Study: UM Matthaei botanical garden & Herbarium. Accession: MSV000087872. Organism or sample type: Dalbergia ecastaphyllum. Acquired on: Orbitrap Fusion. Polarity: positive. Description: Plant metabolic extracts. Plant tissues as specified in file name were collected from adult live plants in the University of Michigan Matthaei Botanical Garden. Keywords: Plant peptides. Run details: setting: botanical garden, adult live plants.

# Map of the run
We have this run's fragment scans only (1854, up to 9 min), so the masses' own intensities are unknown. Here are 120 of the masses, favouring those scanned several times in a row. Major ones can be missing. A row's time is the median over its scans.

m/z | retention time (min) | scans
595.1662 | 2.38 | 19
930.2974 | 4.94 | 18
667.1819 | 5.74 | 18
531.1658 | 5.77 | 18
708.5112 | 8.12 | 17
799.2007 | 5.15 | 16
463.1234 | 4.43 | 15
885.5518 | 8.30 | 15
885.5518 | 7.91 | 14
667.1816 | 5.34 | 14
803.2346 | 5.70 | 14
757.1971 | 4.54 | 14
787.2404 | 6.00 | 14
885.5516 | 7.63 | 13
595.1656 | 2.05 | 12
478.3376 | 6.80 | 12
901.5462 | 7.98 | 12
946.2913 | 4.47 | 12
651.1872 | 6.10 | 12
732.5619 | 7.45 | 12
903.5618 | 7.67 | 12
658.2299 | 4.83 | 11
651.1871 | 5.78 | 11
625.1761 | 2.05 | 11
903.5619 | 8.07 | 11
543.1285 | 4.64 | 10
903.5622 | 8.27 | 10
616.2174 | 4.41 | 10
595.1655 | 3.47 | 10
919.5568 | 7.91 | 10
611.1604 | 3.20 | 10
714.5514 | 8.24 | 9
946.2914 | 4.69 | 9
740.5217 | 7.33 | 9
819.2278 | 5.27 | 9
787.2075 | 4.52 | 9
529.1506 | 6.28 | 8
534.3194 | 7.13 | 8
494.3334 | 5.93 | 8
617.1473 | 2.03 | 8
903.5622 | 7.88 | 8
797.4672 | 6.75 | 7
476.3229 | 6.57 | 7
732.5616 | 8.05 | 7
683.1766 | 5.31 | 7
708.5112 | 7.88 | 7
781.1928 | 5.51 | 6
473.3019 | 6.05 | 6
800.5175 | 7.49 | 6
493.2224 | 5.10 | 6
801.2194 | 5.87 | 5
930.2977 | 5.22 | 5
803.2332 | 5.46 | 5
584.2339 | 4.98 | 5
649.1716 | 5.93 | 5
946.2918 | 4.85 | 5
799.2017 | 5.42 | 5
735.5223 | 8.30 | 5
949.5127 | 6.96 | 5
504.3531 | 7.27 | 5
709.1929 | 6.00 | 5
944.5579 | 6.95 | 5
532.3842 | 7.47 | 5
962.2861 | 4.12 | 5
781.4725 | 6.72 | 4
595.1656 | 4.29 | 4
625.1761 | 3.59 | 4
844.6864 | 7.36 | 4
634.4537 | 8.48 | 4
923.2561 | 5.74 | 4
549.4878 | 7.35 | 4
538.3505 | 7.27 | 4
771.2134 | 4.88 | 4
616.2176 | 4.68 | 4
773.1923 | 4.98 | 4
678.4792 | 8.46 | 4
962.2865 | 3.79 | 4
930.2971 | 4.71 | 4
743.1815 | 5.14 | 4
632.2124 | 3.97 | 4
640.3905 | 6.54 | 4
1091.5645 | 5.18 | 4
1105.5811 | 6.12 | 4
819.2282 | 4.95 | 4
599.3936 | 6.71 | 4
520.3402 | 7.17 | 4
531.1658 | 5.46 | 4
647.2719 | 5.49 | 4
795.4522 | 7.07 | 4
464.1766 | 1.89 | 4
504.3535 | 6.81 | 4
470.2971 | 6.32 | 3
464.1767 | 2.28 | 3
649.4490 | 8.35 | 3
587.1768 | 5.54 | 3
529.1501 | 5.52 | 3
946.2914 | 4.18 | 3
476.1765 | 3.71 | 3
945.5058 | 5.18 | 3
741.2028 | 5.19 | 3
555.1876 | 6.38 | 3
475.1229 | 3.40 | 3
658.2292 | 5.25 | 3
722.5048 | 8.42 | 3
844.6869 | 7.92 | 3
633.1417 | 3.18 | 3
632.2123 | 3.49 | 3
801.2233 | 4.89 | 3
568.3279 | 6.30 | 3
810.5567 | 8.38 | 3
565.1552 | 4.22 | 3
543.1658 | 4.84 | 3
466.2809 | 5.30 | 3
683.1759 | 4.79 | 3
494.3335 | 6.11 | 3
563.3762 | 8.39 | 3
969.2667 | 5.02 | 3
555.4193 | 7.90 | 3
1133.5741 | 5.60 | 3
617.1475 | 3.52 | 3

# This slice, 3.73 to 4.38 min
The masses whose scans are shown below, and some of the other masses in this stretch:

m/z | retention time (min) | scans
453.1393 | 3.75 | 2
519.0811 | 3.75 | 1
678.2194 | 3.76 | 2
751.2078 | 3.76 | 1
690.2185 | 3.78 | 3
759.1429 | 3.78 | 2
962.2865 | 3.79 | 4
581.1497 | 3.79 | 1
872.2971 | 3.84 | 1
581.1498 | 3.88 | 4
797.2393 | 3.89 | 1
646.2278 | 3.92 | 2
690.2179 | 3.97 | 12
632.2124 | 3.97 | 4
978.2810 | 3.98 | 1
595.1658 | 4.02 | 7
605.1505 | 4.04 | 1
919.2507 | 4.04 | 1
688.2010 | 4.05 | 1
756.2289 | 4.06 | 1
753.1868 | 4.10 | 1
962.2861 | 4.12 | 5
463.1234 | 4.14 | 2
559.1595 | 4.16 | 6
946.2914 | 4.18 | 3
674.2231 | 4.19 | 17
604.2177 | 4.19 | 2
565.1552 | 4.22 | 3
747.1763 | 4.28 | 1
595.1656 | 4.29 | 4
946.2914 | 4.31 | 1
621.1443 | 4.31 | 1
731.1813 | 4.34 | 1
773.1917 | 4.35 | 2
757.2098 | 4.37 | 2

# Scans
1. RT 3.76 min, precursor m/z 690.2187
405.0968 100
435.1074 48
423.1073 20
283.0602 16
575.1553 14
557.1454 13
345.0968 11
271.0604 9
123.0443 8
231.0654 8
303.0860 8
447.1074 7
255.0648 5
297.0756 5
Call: Small ions: 123.0443 C7H7O2+. Tentative formulas, best first: C36H36NO13+ 0.47.

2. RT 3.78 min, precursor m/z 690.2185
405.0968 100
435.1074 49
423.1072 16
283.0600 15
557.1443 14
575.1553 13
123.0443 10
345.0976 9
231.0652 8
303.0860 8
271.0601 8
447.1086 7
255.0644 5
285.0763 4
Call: Tentative formulas, best first: C36H36NO13+ 0.57. Under C36H36NO13+: assigned ions: 575.1553 C31H27O11+, 557.1443 C31H25O10+, 447.1086 C25H19O8+, 435.1074 C24H19O8+, 423.1072 C23H19O8+, 405.0968 C23H17O7+, 345.0976 C18H17O7+, 303.0860 C16H15O6+, 285.0763 C16H13O5+, 283.0600 C16H11O5+, 271.0601 C15H11O5+, 255.0644 C15H11O4+, 231.0652 C13H11O4+, 123.0443 C7H7O2+.

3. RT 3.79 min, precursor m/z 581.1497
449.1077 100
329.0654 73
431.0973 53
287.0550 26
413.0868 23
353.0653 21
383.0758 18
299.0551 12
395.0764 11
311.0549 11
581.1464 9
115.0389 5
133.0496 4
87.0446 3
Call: Composition C26H29O15+; not identified further. Class: Flavonoids.
Annotated peaks:
- 115.0389: C5H7O3+
- 287.0550: C15H11O6+
- 299.0551: C16H11O6+
- 311.0549: C17H11O6+
- 329.0654: C17H13O7+
- 353.0653: C19H13O7+
- 383.0758: C20H15O8+
- 413.0868: C21H17O9+
- 431.0973: C21H19O10+
- 449.1077: C21H21O11+
- 581.1464: C26H29O15+ (precursor)

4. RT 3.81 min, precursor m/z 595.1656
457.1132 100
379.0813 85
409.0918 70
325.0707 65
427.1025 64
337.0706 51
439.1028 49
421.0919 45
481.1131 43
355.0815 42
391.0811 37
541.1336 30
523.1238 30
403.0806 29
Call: Level 2: Vicenin 2 | C27H30O15 | [M+H]+ | O=c1cc(-c2ccc(O)cc2)oc2c(C3OC(CO)C(O)C(O)C3O)c(O)c(C3OC(CO)C(O)C(O)C3O)c(O)c12. Belongs to Phenylpropanoids and polyketides / Flavonoids.
Annotated peaks:
- 325.0707: C18H13O6+
- 337.0706: C19H13O6+
- 355.0815: C19H15O7+
- 427.1025: C22H19O9+
- 457.1132: C23H21O10+
- 481.1131: C25H21O10+
- 523.1238: C27H23O11+
- 541.1336: C27H25O12+

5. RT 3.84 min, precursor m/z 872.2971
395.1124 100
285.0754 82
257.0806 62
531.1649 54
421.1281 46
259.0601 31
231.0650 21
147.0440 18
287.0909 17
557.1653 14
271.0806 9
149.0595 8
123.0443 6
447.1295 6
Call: Best ion formula, uncertain: C42H50NO19+.
Annotated peaks:
- 123.0443: C7H7O2+
- 147.0440: C9H7O2+
- 149.0595: C9H9O2+
- 231.0650: C13H11O4+
- 257.0806: C15H13O4+
- 259.0601: C14H11O5+
- 271.0806: C12H15O7+
- 285.0754: C16H13O5+
- 287.0909: C16H15O5+
- 395.1124: C22H19O7+
- 421.1281: C24H21O7+
- 447.1295: C22H23O10+
- 531.1649: C30H27O9+
- 557.1653: C28H29O12+

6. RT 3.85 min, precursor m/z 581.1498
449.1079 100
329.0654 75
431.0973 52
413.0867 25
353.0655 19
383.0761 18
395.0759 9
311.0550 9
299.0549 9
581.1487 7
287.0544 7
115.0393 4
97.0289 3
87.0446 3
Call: Composition C26H29O15+; not identified further.
Annotated peaks:
- 115.0393: C5H7O3+
- 287.0544: C15H11O6+
- 299.0549: C16H11O6+
- 311.0550: C17H11O6+
- 329.0654: C17H13O7+
- 353.0655: C19H13O7+
- 383.0761: C20H15O8+
- 413.0867: C21H17O9+
- 431.0973: C21H19O10+
- 449.1079: C21H21O11+
- 581.1487: C26H29O15+ (precursor)

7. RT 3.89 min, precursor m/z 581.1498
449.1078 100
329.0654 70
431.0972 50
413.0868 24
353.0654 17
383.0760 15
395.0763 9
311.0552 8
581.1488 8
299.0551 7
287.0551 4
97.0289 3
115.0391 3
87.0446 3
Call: Composition C26H29O15+; not identified further. Class: Flavonoids.
Annotated peaks:
- 287.0551: C15H11O6+
- 299.0551: C16H11O6+
- 311.0552: C17H11O6+
- 329.0654: C17H13O7+
- 353.0654: C19H13O7+
- 383.0760: C20H15O8+
- 413.0868: C21H17O9+
- 431.0972: C21H19O10+
- 449.1078: C21H21O11+
- 581.1488: C26H29O15+ (precursor)

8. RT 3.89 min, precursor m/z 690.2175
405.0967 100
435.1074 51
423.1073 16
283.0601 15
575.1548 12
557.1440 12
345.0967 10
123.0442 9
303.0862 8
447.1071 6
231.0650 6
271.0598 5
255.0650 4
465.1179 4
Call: Small ions: 123.0442 C7H7O2+. Tentative formulas, best first: C36H36NO13+ 0.50.

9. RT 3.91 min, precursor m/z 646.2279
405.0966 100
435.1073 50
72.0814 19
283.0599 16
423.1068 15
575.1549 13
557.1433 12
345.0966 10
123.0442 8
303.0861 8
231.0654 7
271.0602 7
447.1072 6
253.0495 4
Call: Tentative formulas, best first: C35H36NO11+ 0.54. Under C35H36NO11+: fragments: 575.1549 C31H27O11+, 557.1433 C31H25O10+, 447.1072 C25H19O8+, 435.1073 C24H19O8+, 423.1068 C23H19O8+, 405.0966 C23H17O7+, 345.0966 C18H17O7+, 303.0861 C16H15O6+, 283.0599 C16H11O5+, 271.0602 C15H11O5+, 253.0495 C15H9O4+, 231.0654 C13H11O4+, 123.0442 C7H7O2+, 72.0814 C4H10N+.

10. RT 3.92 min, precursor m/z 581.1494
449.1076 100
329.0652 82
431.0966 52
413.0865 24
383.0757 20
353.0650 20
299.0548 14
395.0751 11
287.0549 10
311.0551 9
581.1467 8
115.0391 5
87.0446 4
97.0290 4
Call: Composition C26H29O15+; not identified further. Class: Flavonoids.
Annotated peaks:
- 87.0446: C4H7O2+
- 115.0391: C5H7O3+
- 287.0549: C15H11O6+
- 299.0548: C16H11O6+
- 311.0551: C17H11O6+
- 329.0652: C17H13O7+
- 353.0650: C19H13O7+
- 383.0757: C20H15O8+
- 413.0865: C21H17O9+
- 431.0966: C21H19O10+
- 449.1076: C21H21O11+
- 581.1467: C26H29O15+ (precursor)

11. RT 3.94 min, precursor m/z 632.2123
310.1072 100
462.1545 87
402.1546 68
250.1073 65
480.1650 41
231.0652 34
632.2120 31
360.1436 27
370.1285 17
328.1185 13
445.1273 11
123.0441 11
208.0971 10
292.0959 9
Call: C34H34NO11+; most likely C34H33NO11 as [M+H]+. No structure assigned.
Annotated peaks:
- 123.0441: C7H7O2+
- 208.0971: C11H14NO3+
- 231.0652: C13H11O4+
- 250.1073: C13H16NO4+
- 310.1072: C18H16NO4+
- 328.1185: C18H18NO5+
- 360.1436: C19H22NO6+
- 370.1285: C20H20NO6+
- 402.1546: C21H24NO7+
- 445.1273: C26H21O7+
- 462.1545: C26H24NO7+
- 480.1650: C26H26NO8+
- 632.2120: C34H34NO11+ (precursor)

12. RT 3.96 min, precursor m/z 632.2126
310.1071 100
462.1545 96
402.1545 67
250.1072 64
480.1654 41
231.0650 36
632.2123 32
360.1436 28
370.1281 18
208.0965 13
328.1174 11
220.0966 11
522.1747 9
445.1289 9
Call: C34H34NO11+; most likely C34H33NO11 as [M+H]+. No structure assigned.
Annotated peaks:
- 208.0965: C11H14NO3+
- 220.0966: C12H14NO3+
- 231.0650: C13H11O4+
- 250.1072: C13H16NO4+
- 310.1071: C18H16NO4+
- 328.1174: C18H18NO5+
- 360.1436: C19H22NO6+
- 370.1281: C20H20NO6+
- 402.1545: C21H24NO7+
- 445.1289: C26H21O7+
- 462.1545: C26H24NO7+
- 480.1654: C26H26NO8+
- 522.1747: C28H28NO9+
- 632.2123: C34H34NO11+ (precursor)

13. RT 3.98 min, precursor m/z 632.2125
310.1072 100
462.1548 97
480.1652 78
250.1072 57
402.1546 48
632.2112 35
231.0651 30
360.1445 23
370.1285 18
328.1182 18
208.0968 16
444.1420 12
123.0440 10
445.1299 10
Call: C34H34NO11+; most likely C34H33NO11 as [M+H]+. No structure assigned.
Annotated peaks:
- 123.0440: C7H7O2+
- 208.0968: C11H14NO3+
- 231.0651: C13H11O4+
- 250.1072: C13H16NO4+
- 310.1072: C18H16NO4+
- 328.1182: C18H18NO5+
- 360.1445: C19H22NO6+
- 370.1285: C20H20NO6+
- 402.1546: C21H24NO7+
- 444.1420: C23H24O9+•
- 462.1548: C26H24NO7+
- 480.1652: C26H26NO8+
- 632.2112: C34H34NO11+ (precursor)

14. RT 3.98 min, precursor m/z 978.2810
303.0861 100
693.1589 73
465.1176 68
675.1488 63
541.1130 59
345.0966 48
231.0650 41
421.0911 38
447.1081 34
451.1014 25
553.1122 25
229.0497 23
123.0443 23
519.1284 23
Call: Small ions: 123.0443 C7H7O2+.

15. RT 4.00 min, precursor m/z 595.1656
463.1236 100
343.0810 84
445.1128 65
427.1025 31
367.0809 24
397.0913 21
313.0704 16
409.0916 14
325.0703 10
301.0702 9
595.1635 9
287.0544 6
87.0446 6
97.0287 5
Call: Composition C27H31O15+; not identified further. Class: Flavonoids.
Annotated peaks:
- 87.0446: C4H7O2+
- 97.0287: C5H5O2+
- 287.0544: C15H11O6+
- 301.0702: C16H13O6+
- 313.0704: C17H13O6+
- 325.0703: C18H13O6+
- 343.0810: C18H15O7+
- 367.0809: C20H15O7+
- 397.0913: C21H17O8+
- 427.1025: C22H19O9+
- 445.1128: C22H21O10+
- 463.1236: C22H23O11+
- 595.1635: C27H31O15+ (precursor)

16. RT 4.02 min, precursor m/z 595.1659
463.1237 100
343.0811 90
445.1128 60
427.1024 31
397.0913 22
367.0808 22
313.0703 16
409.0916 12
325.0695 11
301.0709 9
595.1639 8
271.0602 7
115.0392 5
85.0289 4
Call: Composition C27H31O15+; not identified further. Class: Flavonoids.
Annotated peaks:
- 115.0392: C5H7O3+
- 271.0602: C15H11O5+
- 301.0709: C16H13O6+
- 313.0703: C17H13O6+
- 343.0811: C18H15O7+
- 367.0808: C20H15O7+
- 397.0913: C21H17O8+
- 427.1024: C22H19O9+
- 445.1128: C22H21O10+
- 463.1237: C22H23O11+
- 595.1639: C27H31O15+ (precursor)

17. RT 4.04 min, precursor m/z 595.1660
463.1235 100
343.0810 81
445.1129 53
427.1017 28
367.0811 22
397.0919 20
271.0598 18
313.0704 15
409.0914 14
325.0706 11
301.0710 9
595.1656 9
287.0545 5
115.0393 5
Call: Composition C27H31O15+; not identified further. Class: Flavonoids.
Annotated peaks:
- 115.0393: C5H7O3+
- 271.0598: C15H11O5+
- 287.0545: C15H11O6+
- 301.0710: C16H13O6+
- 313.0704: C17H13O6+
- 325.0706: C18H13O6+
- 343.0810: C18H15O7+
- 367.0811: C20H15O7+
- 397.0919: C21H17O8+
- 427.1017: C22H19O9+
- 445.1129: C22H21O10+
- 463.1235: C22H23O11+
- 595.1656: C27H31O15+ (precursor)

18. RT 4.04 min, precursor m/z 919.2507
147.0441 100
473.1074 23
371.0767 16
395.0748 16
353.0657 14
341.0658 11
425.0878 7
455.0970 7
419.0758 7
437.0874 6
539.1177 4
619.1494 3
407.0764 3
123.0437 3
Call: Best ion formula, uncertain: C42H47O23+. Class: Flavonoids.
Annotated peaks:
- 147.0441: C9H7O2+
- 341.0658: C18H13O7+
- 353.0657: C19H13O7+
- 371.0767: C19H15O8+
- 419.0758: C23H15O8+
- 425.0878: C22H17O9+
- 437.0874: C23H17O9+
- 455.0970: C23H19O10+
- 473.1074: C23H21O11+

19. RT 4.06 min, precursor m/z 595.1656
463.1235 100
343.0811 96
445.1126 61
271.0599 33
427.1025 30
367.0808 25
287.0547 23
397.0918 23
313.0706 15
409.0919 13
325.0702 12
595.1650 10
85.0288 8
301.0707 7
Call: Composition C27H31O15+; not identified further.
Annotated peaks:
- 85.0288: C4H5O2+
- 271.0599: C15H11O5+
- 287.0547: C15H11O6+
- 301.0707: C16H13O6+
- 313.0706: C17H13O6+
- 325.0702: C18H13O6+
- 343.0811: C18H15O7+
- 367.0808: C20H15O7+
- 397.0918: C21H17O8+
- 427.1025: C22H19O9+
- 445.1126: C22H21O10+
- 463.1235: C22H23O11+
- 595.1650: C27H31O15+ (precursor)

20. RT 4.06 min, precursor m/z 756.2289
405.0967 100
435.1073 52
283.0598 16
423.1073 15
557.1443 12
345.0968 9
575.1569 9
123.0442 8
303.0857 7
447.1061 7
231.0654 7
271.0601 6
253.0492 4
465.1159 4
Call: Best ion formula, uncertain: C40H38NO14+.
Annotated peaks:
- 123.0442: C7H7O2+
- 231.0654: C13H11O4+
- 271.0601: C15H11O5+
- 283.0598: C16H11O5+
- 303.0857: C16H15O6+
- 345.0968: C18H17O7+
- 405.0967: C23H17O7+
- 423.1073: C23H19O8+
- 435.1073: C24H19O8+
- 557.1443: C31H25O10+

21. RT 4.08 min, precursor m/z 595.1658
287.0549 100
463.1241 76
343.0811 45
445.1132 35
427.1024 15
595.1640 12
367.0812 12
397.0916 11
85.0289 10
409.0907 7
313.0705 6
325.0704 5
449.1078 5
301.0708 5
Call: Composition C27H31O15+; not identified further.
Annotated peaks:
- 85.0289: C4H5O2+
- 287.0549: C15H11O6+
- 301.0708: C16H13O6+
- 313.0705: C17H13O6+
- 325.0704: C18H13O6+
- 343.0811: C18H15O7+
- 367.0812: C20H15O7+
- 397.0916: C21H17O8+
- 427.1024: C22H19O9+
- 445.1132: C22H21O10+
- 449.1078: C21H21O11+
- 463.1241: C22H23O11+
- 595.1640: C27H31O15+ (precursor)

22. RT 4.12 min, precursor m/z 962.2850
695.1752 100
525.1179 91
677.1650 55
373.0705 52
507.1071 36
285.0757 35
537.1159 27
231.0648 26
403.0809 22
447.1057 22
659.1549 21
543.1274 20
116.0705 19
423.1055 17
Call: Small ions: 116.0705 C5H10NO2+.

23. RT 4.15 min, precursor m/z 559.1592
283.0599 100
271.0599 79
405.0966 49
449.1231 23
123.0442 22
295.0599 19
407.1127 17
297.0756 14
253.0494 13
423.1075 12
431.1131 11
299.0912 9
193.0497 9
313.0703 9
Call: C31H27O10+; most likely C31H26O10 as [M+H]+. No structure assigned.
Annotated peaks:
- 123.0442: C7H7O2+
- 193.0497: C10H9O4+
- 253.0494: C15H9O4+
- 271.0599: C15H11O5+
- 283.0599: C16H11O5+
- 295.0599: C17H11O5+
- 297.0756: C17H13O5+
- 299.0912: C17H15O5+
- 313.0703: C17H13O6+
- 405.0966: C23H17O7+
- 407.1127: C23H19O7+
- 423.1075: C23H19O8+
- 431.1131: C25H19O7+
- 449.1231: C25H21O8+

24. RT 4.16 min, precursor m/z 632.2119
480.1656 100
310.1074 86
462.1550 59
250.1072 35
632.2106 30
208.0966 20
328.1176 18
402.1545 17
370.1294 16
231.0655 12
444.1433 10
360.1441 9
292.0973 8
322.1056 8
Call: C34H34NO11+; most likely C34H33NO11 as [M+H]+. No structure assigned.
Annotated peaks:
- 208.0966: C11H14NO3+
- 231.0655: C13H11O4+
- 250.1072: C13H16NO4+
- 292.0973: C18H14NO3+
- 310.1074: C18H16NO4+
- 328.1176: C18H18NO5+
- 360.1441: C19H22NO6+
- 370.1294: C20H20NO6+
- 402.1545: C21H24NO7+
- 444.1433: C26H22NO6+
- 462.1550: C26H24NO7+
- 480.1656: C26H26NO8+
- 632.2106: C34H34NO11+ (precursor)

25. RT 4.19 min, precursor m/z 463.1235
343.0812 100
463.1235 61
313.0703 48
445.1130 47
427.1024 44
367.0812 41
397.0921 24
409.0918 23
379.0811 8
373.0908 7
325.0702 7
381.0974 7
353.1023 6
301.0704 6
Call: Composition C22H23O11+; not identified further. Class: Flavonoids.
Annotated peaks:
- 301.0704: C16H13O6+
- 313.0703: C17H13O6+
- 325.0702: C18H13O6+
- 343.0812: C18H15O7+
- 353.1023: C20H17O6+
- 367.0812: C20H15O7+
- 379.0811: C21H15O7+
- 381.0974: C21H17O7+
- 397.0921: C21H17O8+
- 409.0918: C22H17O8+
- 427.1024: C22H19O9+
- 445.1130: C22H21O10+
- 463.1235: C22H23O11+ (precursor)

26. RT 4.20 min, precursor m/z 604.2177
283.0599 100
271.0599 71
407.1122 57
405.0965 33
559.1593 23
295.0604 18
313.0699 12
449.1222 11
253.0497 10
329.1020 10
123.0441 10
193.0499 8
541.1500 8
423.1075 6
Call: Composition C33H34NO10+; not identified further.
Annotated peaks:
- 123.0441: C7H7O2+
- 193.0499: C10H9O4+
- 253.0497: C15H9O4+
- 271.0599: C15H11O5+
- 283.0599: C16H11O5+
- 295.0604: C17H11O5+
- 313.0699: C17H13O6+
- 329.1020: C18H17O6+
- 405.0965: C23H17O7+
- 407.1122: C23H19O7+
- 423.1075: C23H19O8+
- 449.1222: C25H21O8+
- 541.1500: C31H25O9+
- 559.1593: C31H27O10+

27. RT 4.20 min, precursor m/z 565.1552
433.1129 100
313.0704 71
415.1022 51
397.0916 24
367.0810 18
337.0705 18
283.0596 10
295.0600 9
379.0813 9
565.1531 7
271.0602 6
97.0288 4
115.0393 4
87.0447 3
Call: C26H29O14+; most likely C26H28O14 as [M+H]+. No structure assigned.
Annotated peaks:
- 97.0288: C5H5O2+
- 115.0393: C5H7O3+
- 271.0602: C15H11O5+
- 283.0596: C16H11O5+
- 295.0600: C17H11O5+
- 313.0704: C17H13O6+
- 337.0705: C19H13O6+
- 367.0810: C20H15O7+
- 397.0916: C21H17O8+
- 415.1022: C21H19O9+
- 433.1129: C21H21O10+
- 565.1531: C26H29O14+ (precursor)
Ranked candidates for C26H28O14 [M+H]+:
- O=c1cc(-c2ccc(O)cc2)oc2c(C3OC(CO)C(O)C(O)C3OC3OCC(O)C(O)C3O)c(O)cc(O)c12: 0.34
- Isovitexin 2''-O-arabinoside, O=c1cc(-c2ccc(O)cc2)oc2cc(O)c(C3OC(CO)C(O)C(O)C3OC3OCC(O)C(O)C3O)c(O)c12: 0.13
- not listed: 0.53

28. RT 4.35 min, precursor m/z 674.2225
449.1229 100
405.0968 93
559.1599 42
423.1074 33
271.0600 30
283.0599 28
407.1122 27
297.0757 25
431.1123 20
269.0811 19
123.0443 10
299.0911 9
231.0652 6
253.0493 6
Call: Best ion formula, uncertain: C36H36NO12+.
Annotated peaks:
- 123.0443: C7H7O2+
- 231.0652: C13H11O4+
- 253.0493: C15H9O4+
- 269.0811: C16H13O4+
- 271.0600: C15H11O5+
- 283.0599: C16H11O5+
- 297.0757: C17H13O5+
- 299.0911: C17H15O5+
- 405.0968: C23H17O7+
- 407.1122: C23H19O7+
- 423.1074: C23H19O8+
- 431.1123: C25H19O7+
- 449.1229: C25H21O8+
- 559.1599: C31H27O10+

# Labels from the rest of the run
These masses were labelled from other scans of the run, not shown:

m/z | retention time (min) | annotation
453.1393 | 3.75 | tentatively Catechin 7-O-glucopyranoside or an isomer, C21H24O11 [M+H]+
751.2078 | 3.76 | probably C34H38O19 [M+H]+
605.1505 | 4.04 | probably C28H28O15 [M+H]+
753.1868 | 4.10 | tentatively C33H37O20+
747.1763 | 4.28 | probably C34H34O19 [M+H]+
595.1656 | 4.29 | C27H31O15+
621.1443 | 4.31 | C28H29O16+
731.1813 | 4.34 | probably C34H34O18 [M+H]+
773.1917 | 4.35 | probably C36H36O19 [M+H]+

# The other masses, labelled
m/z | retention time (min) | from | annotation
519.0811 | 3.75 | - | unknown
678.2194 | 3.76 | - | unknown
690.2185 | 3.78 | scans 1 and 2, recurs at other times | unknown (perhaps background, or a peak's tail)
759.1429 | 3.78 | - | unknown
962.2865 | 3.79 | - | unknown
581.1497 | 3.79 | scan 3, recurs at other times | C26H29O15+ (perhaps background, or a peak's tail)
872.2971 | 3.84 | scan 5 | tentatively C42H50NO19+
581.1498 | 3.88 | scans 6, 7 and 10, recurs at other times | C26H29O15+ (perhaps background, or a peak's tail)
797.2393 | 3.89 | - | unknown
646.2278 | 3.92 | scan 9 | unknown
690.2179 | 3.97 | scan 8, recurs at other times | unknown (perhaps background, or a peak's tail)
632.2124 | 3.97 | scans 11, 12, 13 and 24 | probably C34H33NO11 [M+H]+
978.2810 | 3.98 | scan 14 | unknown
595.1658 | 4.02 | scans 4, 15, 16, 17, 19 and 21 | putatively Vicenin 2, C27H30O15 [M+H]+
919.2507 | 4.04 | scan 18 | tentatively C42H47O23+
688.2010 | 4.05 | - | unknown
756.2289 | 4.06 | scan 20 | tentatively C40H38NO14+
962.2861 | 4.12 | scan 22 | unknown
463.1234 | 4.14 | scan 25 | C22H23O11+
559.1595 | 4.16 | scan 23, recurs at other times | probably C31H26O10 [M+H]+ (perhaps background, or a peak's tail)
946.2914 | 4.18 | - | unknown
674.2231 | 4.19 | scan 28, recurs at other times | tentatively C36H36NO12+ (perhaps background, or a peak's tail)
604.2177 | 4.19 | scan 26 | C33H34NO10+
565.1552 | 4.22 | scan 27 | probably C26H28O14 [M+H]+
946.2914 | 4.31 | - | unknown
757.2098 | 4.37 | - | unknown